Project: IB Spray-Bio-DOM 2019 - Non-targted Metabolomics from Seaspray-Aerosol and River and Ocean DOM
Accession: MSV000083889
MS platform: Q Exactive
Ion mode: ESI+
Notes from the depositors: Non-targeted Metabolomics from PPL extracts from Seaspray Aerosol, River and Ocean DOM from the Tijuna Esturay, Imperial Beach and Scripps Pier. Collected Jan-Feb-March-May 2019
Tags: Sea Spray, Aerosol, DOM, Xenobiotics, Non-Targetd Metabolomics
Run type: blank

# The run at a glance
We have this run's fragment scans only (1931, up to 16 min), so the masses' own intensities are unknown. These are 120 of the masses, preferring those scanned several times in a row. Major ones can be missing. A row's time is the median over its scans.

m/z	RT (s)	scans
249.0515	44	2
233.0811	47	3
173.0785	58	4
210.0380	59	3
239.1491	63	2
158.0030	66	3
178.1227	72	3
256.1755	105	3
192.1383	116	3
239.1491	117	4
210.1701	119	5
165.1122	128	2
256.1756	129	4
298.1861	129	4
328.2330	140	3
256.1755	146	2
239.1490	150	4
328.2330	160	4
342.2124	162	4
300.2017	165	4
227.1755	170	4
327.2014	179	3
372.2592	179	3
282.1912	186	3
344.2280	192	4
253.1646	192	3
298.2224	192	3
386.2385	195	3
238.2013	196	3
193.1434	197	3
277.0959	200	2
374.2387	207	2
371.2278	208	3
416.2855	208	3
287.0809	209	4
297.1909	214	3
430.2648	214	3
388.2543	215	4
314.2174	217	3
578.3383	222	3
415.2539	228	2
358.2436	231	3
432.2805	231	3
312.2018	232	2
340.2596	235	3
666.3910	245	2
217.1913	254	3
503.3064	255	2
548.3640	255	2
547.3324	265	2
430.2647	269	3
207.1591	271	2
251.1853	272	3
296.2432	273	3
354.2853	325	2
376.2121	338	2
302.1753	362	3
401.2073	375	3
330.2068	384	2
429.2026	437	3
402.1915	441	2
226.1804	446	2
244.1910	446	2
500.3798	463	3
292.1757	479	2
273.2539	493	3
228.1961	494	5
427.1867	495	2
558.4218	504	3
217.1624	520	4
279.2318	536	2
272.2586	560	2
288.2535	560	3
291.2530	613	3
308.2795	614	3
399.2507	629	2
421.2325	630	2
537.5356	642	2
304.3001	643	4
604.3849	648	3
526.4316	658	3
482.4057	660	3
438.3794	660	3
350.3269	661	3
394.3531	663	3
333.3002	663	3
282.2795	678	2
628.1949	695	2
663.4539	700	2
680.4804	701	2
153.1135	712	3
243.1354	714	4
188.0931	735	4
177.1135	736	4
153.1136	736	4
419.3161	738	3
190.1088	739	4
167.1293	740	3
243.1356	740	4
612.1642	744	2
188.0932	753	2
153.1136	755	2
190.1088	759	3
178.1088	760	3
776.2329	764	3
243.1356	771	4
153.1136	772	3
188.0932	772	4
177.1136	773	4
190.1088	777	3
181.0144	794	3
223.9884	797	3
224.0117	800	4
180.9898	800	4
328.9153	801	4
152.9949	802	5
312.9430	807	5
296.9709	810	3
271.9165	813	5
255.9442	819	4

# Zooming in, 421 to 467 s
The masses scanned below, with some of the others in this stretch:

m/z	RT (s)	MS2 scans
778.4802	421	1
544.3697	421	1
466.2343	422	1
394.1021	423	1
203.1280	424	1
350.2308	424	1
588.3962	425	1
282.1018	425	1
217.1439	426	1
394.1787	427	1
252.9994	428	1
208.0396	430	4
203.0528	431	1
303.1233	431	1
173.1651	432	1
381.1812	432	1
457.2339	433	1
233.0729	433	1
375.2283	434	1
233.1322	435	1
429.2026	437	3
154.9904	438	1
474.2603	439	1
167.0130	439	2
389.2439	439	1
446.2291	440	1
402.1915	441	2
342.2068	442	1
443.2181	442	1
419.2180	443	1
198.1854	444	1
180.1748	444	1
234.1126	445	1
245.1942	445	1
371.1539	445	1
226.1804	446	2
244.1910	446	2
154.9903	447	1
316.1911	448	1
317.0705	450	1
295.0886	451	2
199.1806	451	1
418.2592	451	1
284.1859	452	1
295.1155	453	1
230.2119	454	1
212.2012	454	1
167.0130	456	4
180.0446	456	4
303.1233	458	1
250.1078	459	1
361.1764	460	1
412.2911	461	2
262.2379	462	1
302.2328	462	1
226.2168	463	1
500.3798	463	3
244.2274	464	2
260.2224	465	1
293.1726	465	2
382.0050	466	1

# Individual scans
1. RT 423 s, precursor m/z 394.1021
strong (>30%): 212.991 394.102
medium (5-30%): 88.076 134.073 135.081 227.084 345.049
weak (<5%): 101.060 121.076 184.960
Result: Small ions: 135.081 C9H11O+, 101.060 C5H9O2+, 88.076 C4H10NO+. Formula candidates: C20H19ClF2NO3+ 0.34; C19H19F2NO4P+ 0.15. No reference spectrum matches.

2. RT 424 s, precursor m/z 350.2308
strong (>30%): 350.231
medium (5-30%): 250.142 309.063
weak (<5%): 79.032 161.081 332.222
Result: Tentative composition C18H33NNaO4+.

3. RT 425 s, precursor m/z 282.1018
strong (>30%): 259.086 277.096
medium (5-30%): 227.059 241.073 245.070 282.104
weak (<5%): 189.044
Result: Likely metal adduct ion. Estimated probability 0.72.

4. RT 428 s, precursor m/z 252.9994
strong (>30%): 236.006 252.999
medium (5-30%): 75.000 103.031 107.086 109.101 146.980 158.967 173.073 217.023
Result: Mass differences fit HCl to 217.023. Formula: undetermined. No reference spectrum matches.

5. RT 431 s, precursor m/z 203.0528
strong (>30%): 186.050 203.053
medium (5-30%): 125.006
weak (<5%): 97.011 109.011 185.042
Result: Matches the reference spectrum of Diphenylsulfoxide. Formula C12H10OS, ion [M+H]+, structure O=S(c1ccccc1)c1ccccc1.
Peak assignments: 203.053 C12H11OS+ (precursor); 186.050 C12H10S+•; 185.042 C12H9S+ (loss of H2O); 125.006 C6H5OS+ (loss of C6H6); 109.011 C6H5S+ (loss of C6H6O); 97.011 C5H5S+

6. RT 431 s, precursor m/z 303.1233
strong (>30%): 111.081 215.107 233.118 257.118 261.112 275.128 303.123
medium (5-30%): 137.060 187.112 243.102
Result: The ion is C17H19O5+. Estimated probability 1.00.
Peak assignments: 303.123 C17H19O5+ (precursor); 275.128 C16H19O4+ (loss of CO); 261.112 C15H17O4+ (loss of C2H2O); 257.118 C16H17O3+ (loss of CH2O2); 243.102 C15H15O3+ (loss of C2H4O2); 233.118 C14H17O3+ (loss of C3H2O2); 215.107 C14H15O2+ (loss of C3H4O3); 187.112 C13H15O+; 137.060 C8H9O2+; 111.081 C7H11O+

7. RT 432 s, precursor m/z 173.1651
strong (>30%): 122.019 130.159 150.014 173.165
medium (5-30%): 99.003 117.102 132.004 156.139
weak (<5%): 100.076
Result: The ion is C9H21N2O+. Much of the strong signal is not assigned to this ion.

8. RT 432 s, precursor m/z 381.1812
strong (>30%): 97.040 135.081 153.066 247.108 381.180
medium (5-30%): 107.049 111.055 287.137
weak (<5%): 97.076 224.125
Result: Likely formula C22H24N2O4 ([M+H]+, ion C22H25N2O4+). Estimated probability 0.99. Likely class: Benzene and substituted derivatives.
Peak assignments: 381.180 C22H25N2O4+ (precursor); 247.108 C13H15N2O3+; 153.066 C7H9N2O2+; 135.081 C9H11O+; 111.055 C5H7N2O+; 107.049 C7H7O+; 97.076 C5H9N2+; 97.040 C4H5N2O+

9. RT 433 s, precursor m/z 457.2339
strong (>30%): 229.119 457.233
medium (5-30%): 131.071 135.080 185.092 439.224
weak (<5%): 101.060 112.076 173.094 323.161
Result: Tentative composition C25H33N2O6+. Estimated probability 0.87.
Peak assignments: 457.233 C25H33N2O6+ (precursor); 439.224 C25H31N2O5+ (loss of H2O); 323.161 C16H23N2O5+; 229.119 C10H17N2O4+; 185.092 C8H13N2O3+; 135.080 C9H11O+; 131.071 C6H11O3+; 112.076 C6H10NO+

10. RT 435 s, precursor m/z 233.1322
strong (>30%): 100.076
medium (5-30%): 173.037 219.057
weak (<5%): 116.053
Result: Small ions: 100.076 C5H10NO+. Formula candidates: C10H21N2O2S+ 0.20. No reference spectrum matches.

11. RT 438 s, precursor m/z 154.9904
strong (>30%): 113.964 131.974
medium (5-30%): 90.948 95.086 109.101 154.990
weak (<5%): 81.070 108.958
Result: Probably not a sample metabolite as such: iron adduct ion, FeC4H7N2O+. Estimated probability 0.92.

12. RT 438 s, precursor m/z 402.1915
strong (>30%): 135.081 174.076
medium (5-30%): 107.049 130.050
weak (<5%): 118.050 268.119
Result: The ion is C22H28NO6+. Estimated probability 0.99.
Peak assignments: 268.119 C13H18NO5+; 174.076 C7H12NO4+; 135.081 C9H11O+; 130.050 C5H8NO3+; 107.049 C7H7O+

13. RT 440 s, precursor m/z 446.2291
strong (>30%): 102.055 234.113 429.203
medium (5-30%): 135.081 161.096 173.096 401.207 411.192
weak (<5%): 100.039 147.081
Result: The ion is C23H32N3O6+. Estimated probability 0.99.
Peak assignments: 429.203 C23H29N2O6+ (loss of NH3); 411.192 C23H27N2O5+ (loss of H2O + NH3); 401.207 C22H29N2O5+ (loss of CH3NO); 234.113 C13H16NO3+; 173.096 C12H13O+; 161.096 C11H13O+; 147.081 C10H11O+; 135.081 C9H11O+; 102.055 C4H8NO2+

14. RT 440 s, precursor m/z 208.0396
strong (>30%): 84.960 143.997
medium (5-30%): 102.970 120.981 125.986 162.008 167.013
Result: Probably not a sample metabolite as such: calcium adduct ion, CaC7H10N3O2+. Estimated probability 0.80.

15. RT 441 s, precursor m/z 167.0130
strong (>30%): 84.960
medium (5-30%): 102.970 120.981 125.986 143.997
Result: Likely inorganic or metal-containing ion. Estimated probability 0.80.

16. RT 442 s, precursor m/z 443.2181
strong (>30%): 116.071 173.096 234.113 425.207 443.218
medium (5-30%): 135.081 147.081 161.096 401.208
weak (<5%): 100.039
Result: The ion is C24H31N2O6+. Estimated probability 0.99. Likely class: Benzene and substituted derivatives.
Peak assignments: 443.218 C24H31N2O6+ (precursor); 425.207 C24H29N2O5+ (loss of H2O); 401.208 C22H29N2O5+ (loss of C2H2O); 234.113 C13H16NO3+; 173.096 C12H13O+; 161.096 C11H13O+; 147.081 C10H11O+; 135.081 C9H11O+; 116.071 C5H10NO2+; 100.039 C4H6NO2+

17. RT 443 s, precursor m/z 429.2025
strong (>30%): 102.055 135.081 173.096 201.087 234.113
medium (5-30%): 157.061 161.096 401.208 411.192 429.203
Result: Tentative composition C23H29N2O6+. Estimated probability 0.87.
Peak assignments: 429.203 C23H29N2O6+ (precursor); 411.192 C23H27N2O5+ (loss of H2O); 401.208 C22H29N2O5+ (loss of CO); 234.113 C13H16NO3+; 201.087 C8H13N2O4+; 173.096 C12H13O+; 161.096 C11H13O+; 157.061 C6H9N2O3+; 135.081 C9H11O+; 102.055 C4H8NO2+

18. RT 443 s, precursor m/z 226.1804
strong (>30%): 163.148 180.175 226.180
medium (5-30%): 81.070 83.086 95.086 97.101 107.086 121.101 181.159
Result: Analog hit: Brassylic acid | O=C(O)CCCCCCCCCCCC(=O)O | [M+H-H2O]+ | delta -0.9840 | +HN -O. Ion formula C13H24NO2+. Suggests O replaced by NH (such as acid to amide). The scaffold is a hypothesis.
Peak assignments: 226.180 C13H24NO2+ (precursor); 181.159 C12H21O+ (loss of CH3NO); 180.175 C12H22N+ (loss of CH2O2); 163.148 C12H19+ (loss of CH5NO2); 121.101 C9H13+; 107.086 C8H11+; 97.101 C7H13+; 95.086 C7H11+; 83.086 C6H11+; 81.070 C6H9+

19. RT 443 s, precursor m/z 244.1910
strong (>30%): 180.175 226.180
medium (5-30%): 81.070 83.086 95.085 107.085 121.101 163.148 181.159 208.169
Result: Likely formula C13H25NO3 ([M+H]+, ion C13H26NO3+). Estimated probability 0.99. Likely class: Fatty Acyls.
Structure candidates for C13H25NO3 [M+H]+, most likely first: 13-amino-13-oxotridecanoic acid, NC(=O)CCCCCCCCCCCC(=O)O (in silico) 21%; other 79%
Peak assignments: 226.180 C13H24NO2+ (loss of H2O); 208.169 C13H22NO+ (loss of 2 H2O); 181.159 C12H21O+ (loss of CH5NO2); 180.175 C12H22N+ (loss of CH2O2 + H2O); 163.148 C12H19+; 121.101 C9H13+; 107.085 C8H11+; 95.085 C7H11+; 83.086 C6H11+; 81.070 C6H9+

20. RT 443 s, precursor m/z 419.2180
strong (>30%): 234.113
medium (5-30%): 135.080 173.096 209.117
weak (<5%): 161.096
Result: Likely formula C22H27NO6 ([M+NH4]+, ion C22H31N2O6+). Estimated probability 0.99.
Structure candidates for C22H27NO6 [M+NH4]+, most likely first: CC(C)(c1ccc(OCC(O)CO)cc1)c1ccc(OCC2CNC(=O)O2)cc1 (in silico) 19%; other 81%
Peak assignments: 234.113 C13H16NO3+; 209.117 C12H17O3+; 173.096 C12H13O+; 161.096 C11H13O+; 135.080 C9H11O+

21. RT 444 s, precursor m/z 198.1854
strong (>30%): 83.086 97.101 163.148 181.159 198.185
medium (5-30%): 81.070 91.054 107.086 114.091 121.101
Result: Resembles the [M+H-H2O]+ spectrum of 3-hydroxylauric acid (CCCCCCCCCC(O)CC(=O)O, m/z 199.1693); the precursor differs by +HN -O. Ion formula C12H24NO+. Probably O replaced by NH (such as acid to amide); the site is not known.
Peak assignments: 198.185 C12H24NO+ (precursor); 181.159 C12H21O+ (loss of NH3); 163.148 C12H19+ (loss of H2O + NH3); 121.101 C9H13+; 114.091 C6H12NO+ (loss of C6H12); 107.086 C8H11+; 97.101 C7H13+; 83.086 C6H11+; 81.070 C6H9+

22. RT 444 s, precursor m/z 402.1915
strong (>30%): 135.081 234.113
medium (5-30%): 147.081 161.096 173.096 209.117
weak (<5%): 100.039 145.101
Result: Appears at about the same time as scan 20, and the two masses fit one molecule, C22H27NO6, as [M+NH4]+ there and [M+H]+ here. So this ion is probably C22H28NO6+.
Peak assignments: 234.113 C13H16NO3+; 209.117 C12H17O3+; 173.096 C12H13O+; 161.096 C11H13O+; 147.081 C10H11O+; 135.081 C9H11O+; 100.039 C4H6NO2+

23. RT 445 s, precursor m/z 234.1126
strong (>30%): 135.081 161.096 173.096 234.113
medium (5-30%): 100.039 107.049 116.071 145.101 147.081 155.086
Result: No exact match. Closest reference: Metaxalone, Cc1cc(C)cc(OCC2CNC(=O)O2)c1 ([M+H]+ 222.1125), shifted by +12.0000 (+C). Ion C13H16NO3+, neutral C13H15NO3. The scaffold is a hypothesis.
Peak assignments: 234.113 C13H16NO3+ (precursor); 173.096 C12H13O+ (loss of CH3NO2); 161.096 C11H13O+ (loss of C2H3NO2); 155.086 C12H11+ (loss of CH5NO3); 147.081 C10H11O+ (loss of C3H5NO2); 145.101 C11H13+ (loss of C2H3NO3); 135.081 C9H11O+ (loss of C4H5NO2); 107.049 C7H7O+; 100.039 C4H6NO2+

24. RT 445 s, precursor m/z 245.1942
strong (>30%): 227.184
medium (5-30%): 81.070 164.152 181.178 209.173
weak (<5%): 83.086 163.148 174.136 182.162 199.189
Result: The ion is C13H26NO3+. The selected precursor is its M+1 isotope peak.

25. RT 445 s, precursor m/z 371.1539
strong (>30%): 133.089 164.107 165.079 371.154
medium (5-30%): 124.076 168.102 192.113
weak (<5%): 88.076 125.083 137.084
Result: Tentative composition C19H23N4O2S+. Estimated probability 0.81.
Peak assignments: 371.154 C19H23N4O2S+ (precursor); 192.113 C10H14N3O+; 168.102 C9H14NO2+; 165.079 C9H11NO2+•; 164.107 C10H14NO+; 124.076 C7H10NO+

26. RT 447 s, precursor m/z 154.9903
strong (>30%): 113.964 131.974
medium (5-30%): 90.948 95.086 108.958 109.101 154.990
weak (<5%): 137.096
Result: Probably not a sample metabolite as such: iron adduct ion, FeC4H7N2O+. Estimated probability 0.92.

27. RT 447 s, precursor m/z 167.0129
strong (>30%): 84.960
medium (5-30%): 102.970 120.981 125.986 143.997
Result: Likely inorganic or metal-containing ion. Estimated probability 0.80.

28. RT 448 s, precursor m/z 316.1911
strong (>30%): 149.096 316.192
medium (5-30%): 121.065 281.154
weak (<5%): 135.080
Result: Tentative composition C19H26NO3+. Estimated probability 0.84.
Peak assignments: 316.192 C19H26NO3+ (precursor); 281.154 C19H21O2+ (loss of H2O + NH3); 149.096 C10H13O+; 121.065 C8H9O+

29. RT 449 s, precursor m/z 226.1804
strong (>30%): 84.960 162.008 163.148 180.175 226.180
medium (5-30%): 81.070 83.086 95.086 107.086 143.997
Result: Appears at about the same time as scan 19, and the two masses fit one molecule, C13H25NO3, as [M+H]+ there and [M+H-H2O]+ here. The ion is then C13H24NO2+.
Peak assignments: 226.180 C13H24NO2+ (precursor); 180.175 C12H22N+ (loss of CH2O2); 163.148 C12H19+ (loss of CH5NO2); 107.086 C8H11+; 95.086 C7H11+; 83.086 C6H11+; 81.070 C6H9+

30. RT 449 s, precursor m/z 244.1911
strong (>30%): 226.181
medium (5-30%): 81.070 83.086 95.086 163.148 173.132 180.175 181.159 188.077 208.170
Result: Likely formula C13H25NO3 ([M+H]+, ion C13H26NO3+). Estimated probability 0.98. Likely class: Fatty Acyls.
Structure candidates for C13H25NO3 [M+H]+, most likely first: 13-amino-13-oxotridecanoic acid, NC(=O)CCCCCCCCCCCC(=O)O (in silico) 21%; other 79%
Peak assignments: 226.181 C13H24NO2+ (loss of H2O); 208.170 C13H22NO+ (loss of 2 H2O); 181.159 C12H21O+ (loss of CH5NO2); 180.175 C12H22N+ (loss of CH2O2 + H2O); 173.132 C13H17+; 163.148 C12H19+; 95.086 C7H11+; 83.086 C6H11+; 81.070 C6H9+

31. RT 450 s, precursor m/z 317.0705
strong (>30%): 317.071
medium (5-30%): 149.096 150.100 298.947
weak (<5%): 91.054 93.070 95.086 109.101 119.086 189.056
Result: The ion is C18H15NaO2P+. This ion alone may not settle the call.

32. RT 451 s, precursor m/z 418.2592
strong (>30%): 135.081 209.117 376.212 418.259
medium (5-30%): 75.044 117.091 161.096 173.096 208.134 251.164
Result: The ion is C24H36NO5+. Estimated probability 1.00.
Peak assignments: 418.259 C24H36NO5+ (precursor); 376.212 C21H30NO5+ (loss of C3H6); 251.164 C15H23O3+; 209.117 C12H17O3+; 208.134 C12H18NO2+; 173.096 C12H13O+; 161.096 C11H13O+; 135.081 C9H11O+; 117.091 C6H13O2+; 75.044 C3H7O2+

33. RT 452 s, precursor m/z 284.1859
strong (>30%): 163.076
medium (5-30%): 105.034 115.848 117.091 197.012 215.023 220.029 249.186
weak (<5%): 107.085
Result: Likely formula C15H22O4 ([M+NH4]+, ion C15H26NO4+). Much of the strong signal is not assigned to this ion.

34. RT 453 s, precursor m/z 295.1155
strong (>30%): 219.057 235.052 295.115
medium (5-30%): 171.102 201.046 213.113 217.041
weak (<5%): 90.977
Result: Tentative composition C13H20NaO6+. This ion alone may not settle the call.

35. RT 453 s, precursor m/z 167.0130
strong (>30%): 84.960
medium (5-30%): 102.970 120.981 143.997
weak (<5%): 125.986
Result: Likely inorganic or metal-containing ion. Estimated probability 0.80.

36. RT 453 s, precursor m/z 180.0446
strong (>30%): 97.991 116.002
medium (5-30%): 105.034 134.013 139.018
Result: Probably not a sample metabolite as such: calcium adduct ion, CaC6H10N3O+. Estimated probability 0.51.

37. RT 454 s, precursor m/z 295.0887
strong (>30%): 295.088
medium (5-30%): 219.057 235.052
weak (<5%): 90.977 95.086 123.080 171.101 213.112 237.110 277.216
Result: The ion is C18H16O2P+. This scan alone may not settle the call.

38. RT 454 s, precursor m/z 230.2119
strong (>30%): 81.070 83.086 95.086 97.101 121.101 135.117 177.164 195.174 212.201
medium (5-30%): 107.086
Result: The ion is C13H28NO2+. Estimated probability 0.99. Likely class: Fatty Acyls.
Peak assignments: 212.201 C13H26NO+ (loss of H2O); 195.174 C13H23O+ (loss of H2O + NH3); 177.164 C13H21+ (loss of 2 H2O + NH3); 135.117 C10H15+; 121.101 C9H13+; 107.086 C8H11+; 97.101 C7H13+; 95.086 C7H11+; 83.086 C6H11+; 81.070 C6H9+

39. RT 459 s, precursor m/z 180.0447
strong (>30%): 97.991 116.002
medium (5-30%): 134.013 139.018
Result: Probably not a sample metabolite as such: calcium adduct ion, CaC6H10N3O+. Estimated probability 0.79.

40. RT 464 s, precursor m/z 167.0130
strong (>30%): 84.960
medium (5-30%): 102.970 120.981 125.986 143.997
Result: Likely inorganic or metal-containing ion. Estimated probability 0.80.

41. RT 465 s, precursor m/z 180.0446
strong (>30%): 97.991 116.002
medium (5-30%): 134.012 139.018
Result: Probably not a sample metabolite as such: calcium adduct ion, CaC6H10N3O+. Estimated probability 0.90.

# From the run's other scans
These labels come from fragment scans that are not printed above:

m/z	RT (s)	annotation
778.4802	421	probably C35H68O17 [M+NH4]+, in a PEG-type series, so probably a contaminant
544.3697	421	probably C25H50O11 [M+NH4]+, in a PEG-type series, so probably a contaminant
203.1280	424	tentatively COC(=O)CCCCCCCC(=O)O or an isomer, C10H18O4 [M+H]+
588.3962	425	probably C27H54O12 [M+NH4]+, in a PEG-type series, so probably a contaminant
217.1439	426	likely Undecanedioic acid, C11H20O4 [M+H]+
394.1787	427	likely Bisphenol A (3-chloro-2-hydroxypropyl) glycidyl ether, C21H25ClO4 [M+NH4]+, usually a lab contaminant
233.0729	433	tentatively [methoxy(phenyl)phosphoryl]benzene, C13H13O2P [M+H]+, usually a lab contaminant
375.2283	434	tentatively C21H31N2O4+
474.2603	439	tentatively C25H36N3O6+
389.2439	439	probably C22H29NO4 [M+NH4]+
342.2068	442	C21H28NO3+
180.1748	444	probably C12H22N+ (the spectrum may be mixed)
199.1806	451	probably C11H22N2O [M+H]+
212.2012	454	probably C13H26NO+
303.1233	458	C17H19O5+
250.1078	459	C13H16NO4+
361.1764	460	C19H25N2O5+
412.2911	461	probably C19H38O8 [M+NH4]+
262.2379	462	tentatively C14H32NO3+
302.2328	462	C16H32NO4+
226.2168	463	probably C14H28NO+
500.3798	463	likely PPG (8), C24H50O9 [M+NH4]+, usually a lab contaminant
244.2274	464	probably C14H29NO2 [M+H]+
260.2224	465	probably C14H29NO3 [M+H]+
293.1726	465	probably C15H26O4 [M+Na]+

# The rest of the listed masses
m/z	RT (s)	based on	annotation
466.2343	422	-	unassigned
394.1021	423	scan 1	unassigned
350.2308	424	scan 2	tentatively C18H33NNaO4+
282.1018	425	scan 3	probably a metal adduct ion
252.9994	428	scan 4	unassigned
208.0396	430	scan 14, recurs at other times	probably a calcium adduct ion (perhaps background, or a peak's tail)
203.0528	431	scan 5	putatively Diphenylsulfoxide, C12H10OS [M+H]+, usually a lab contaminant
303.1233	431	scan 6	C17H19O5+
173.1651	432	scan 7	probably C9H21N2O+ (the spectrum may be mixed)
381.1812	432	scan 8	probably C22H24N2O4 [M+H]+
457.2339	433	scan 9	tentatively C25H33N2O6+
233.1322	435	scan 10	unassigned
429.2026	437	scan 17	tentatively C23H29N2O6+
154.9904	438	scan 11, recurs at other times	probably an iron adduct ion (perhaps background, or a peak's tail)
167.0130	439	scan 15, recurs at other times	probably an inorganic or metal-containing ion (perhaps background, or a peak's tail)
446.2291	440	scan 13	C23H32N3O6+
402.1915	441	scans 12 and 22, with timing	probably [M+H]+ of the molecule that gives 419.2180 (C22H27NO6)
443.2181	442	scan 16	C24H31N2O6+
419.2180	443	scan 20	probably C22H27NO6 [M+NH4]+
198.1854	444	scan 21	C12H24NO+
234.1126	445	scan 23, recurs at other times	probably C13H15NO3 [M+H]+ (perhaps background, or a peak's tail)
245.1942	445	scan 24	perhaps an isotope peak of C13H26NO3+
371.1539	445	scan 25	tentatively C19H23N4O2S+
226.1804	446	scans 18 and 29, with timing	probably [M+H-H2O]+ of the molecule that gives 244.1910 (C13H25NO3)
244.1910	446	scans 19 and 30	probably C13H25NO3 [M+H]+
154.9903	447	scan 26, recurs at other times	probably an iron adduct ion (perhaps background, or a peak's tail)
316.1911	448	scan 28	tentatively C19H26NO3+
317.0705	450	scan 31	probably C18H15NaO2P+
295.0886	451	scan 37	probably C18H16O2P+
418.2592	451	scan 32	C24H36NO5+
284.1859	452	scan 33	probably C15H22O4 [M+NH4]+ (the spectrum may be mixed)
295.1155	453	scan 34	tentatively C13H20NaO6+
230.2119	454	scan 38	C13H28NO2+
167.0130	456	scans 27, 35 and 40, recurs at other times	probably an inorganic or metal-containing ion (perhaps background, or a peak's tail)
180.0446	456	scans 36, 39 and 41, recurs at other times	probably a calcium adduct ion (perhaps background, or a peak's tail)
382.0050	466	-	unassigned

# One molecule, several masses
- At 443 s, 2 masses probably come from one molecule, C22H27NO6: 419.2180 [M+NH4]+ and 402.1915 [M+H]+.
- At 446 s, 2 masses probably come from one molecule, C13H25NO3: 244.1910 [M+H]+ and 226.1804 [M+H-H2O]+.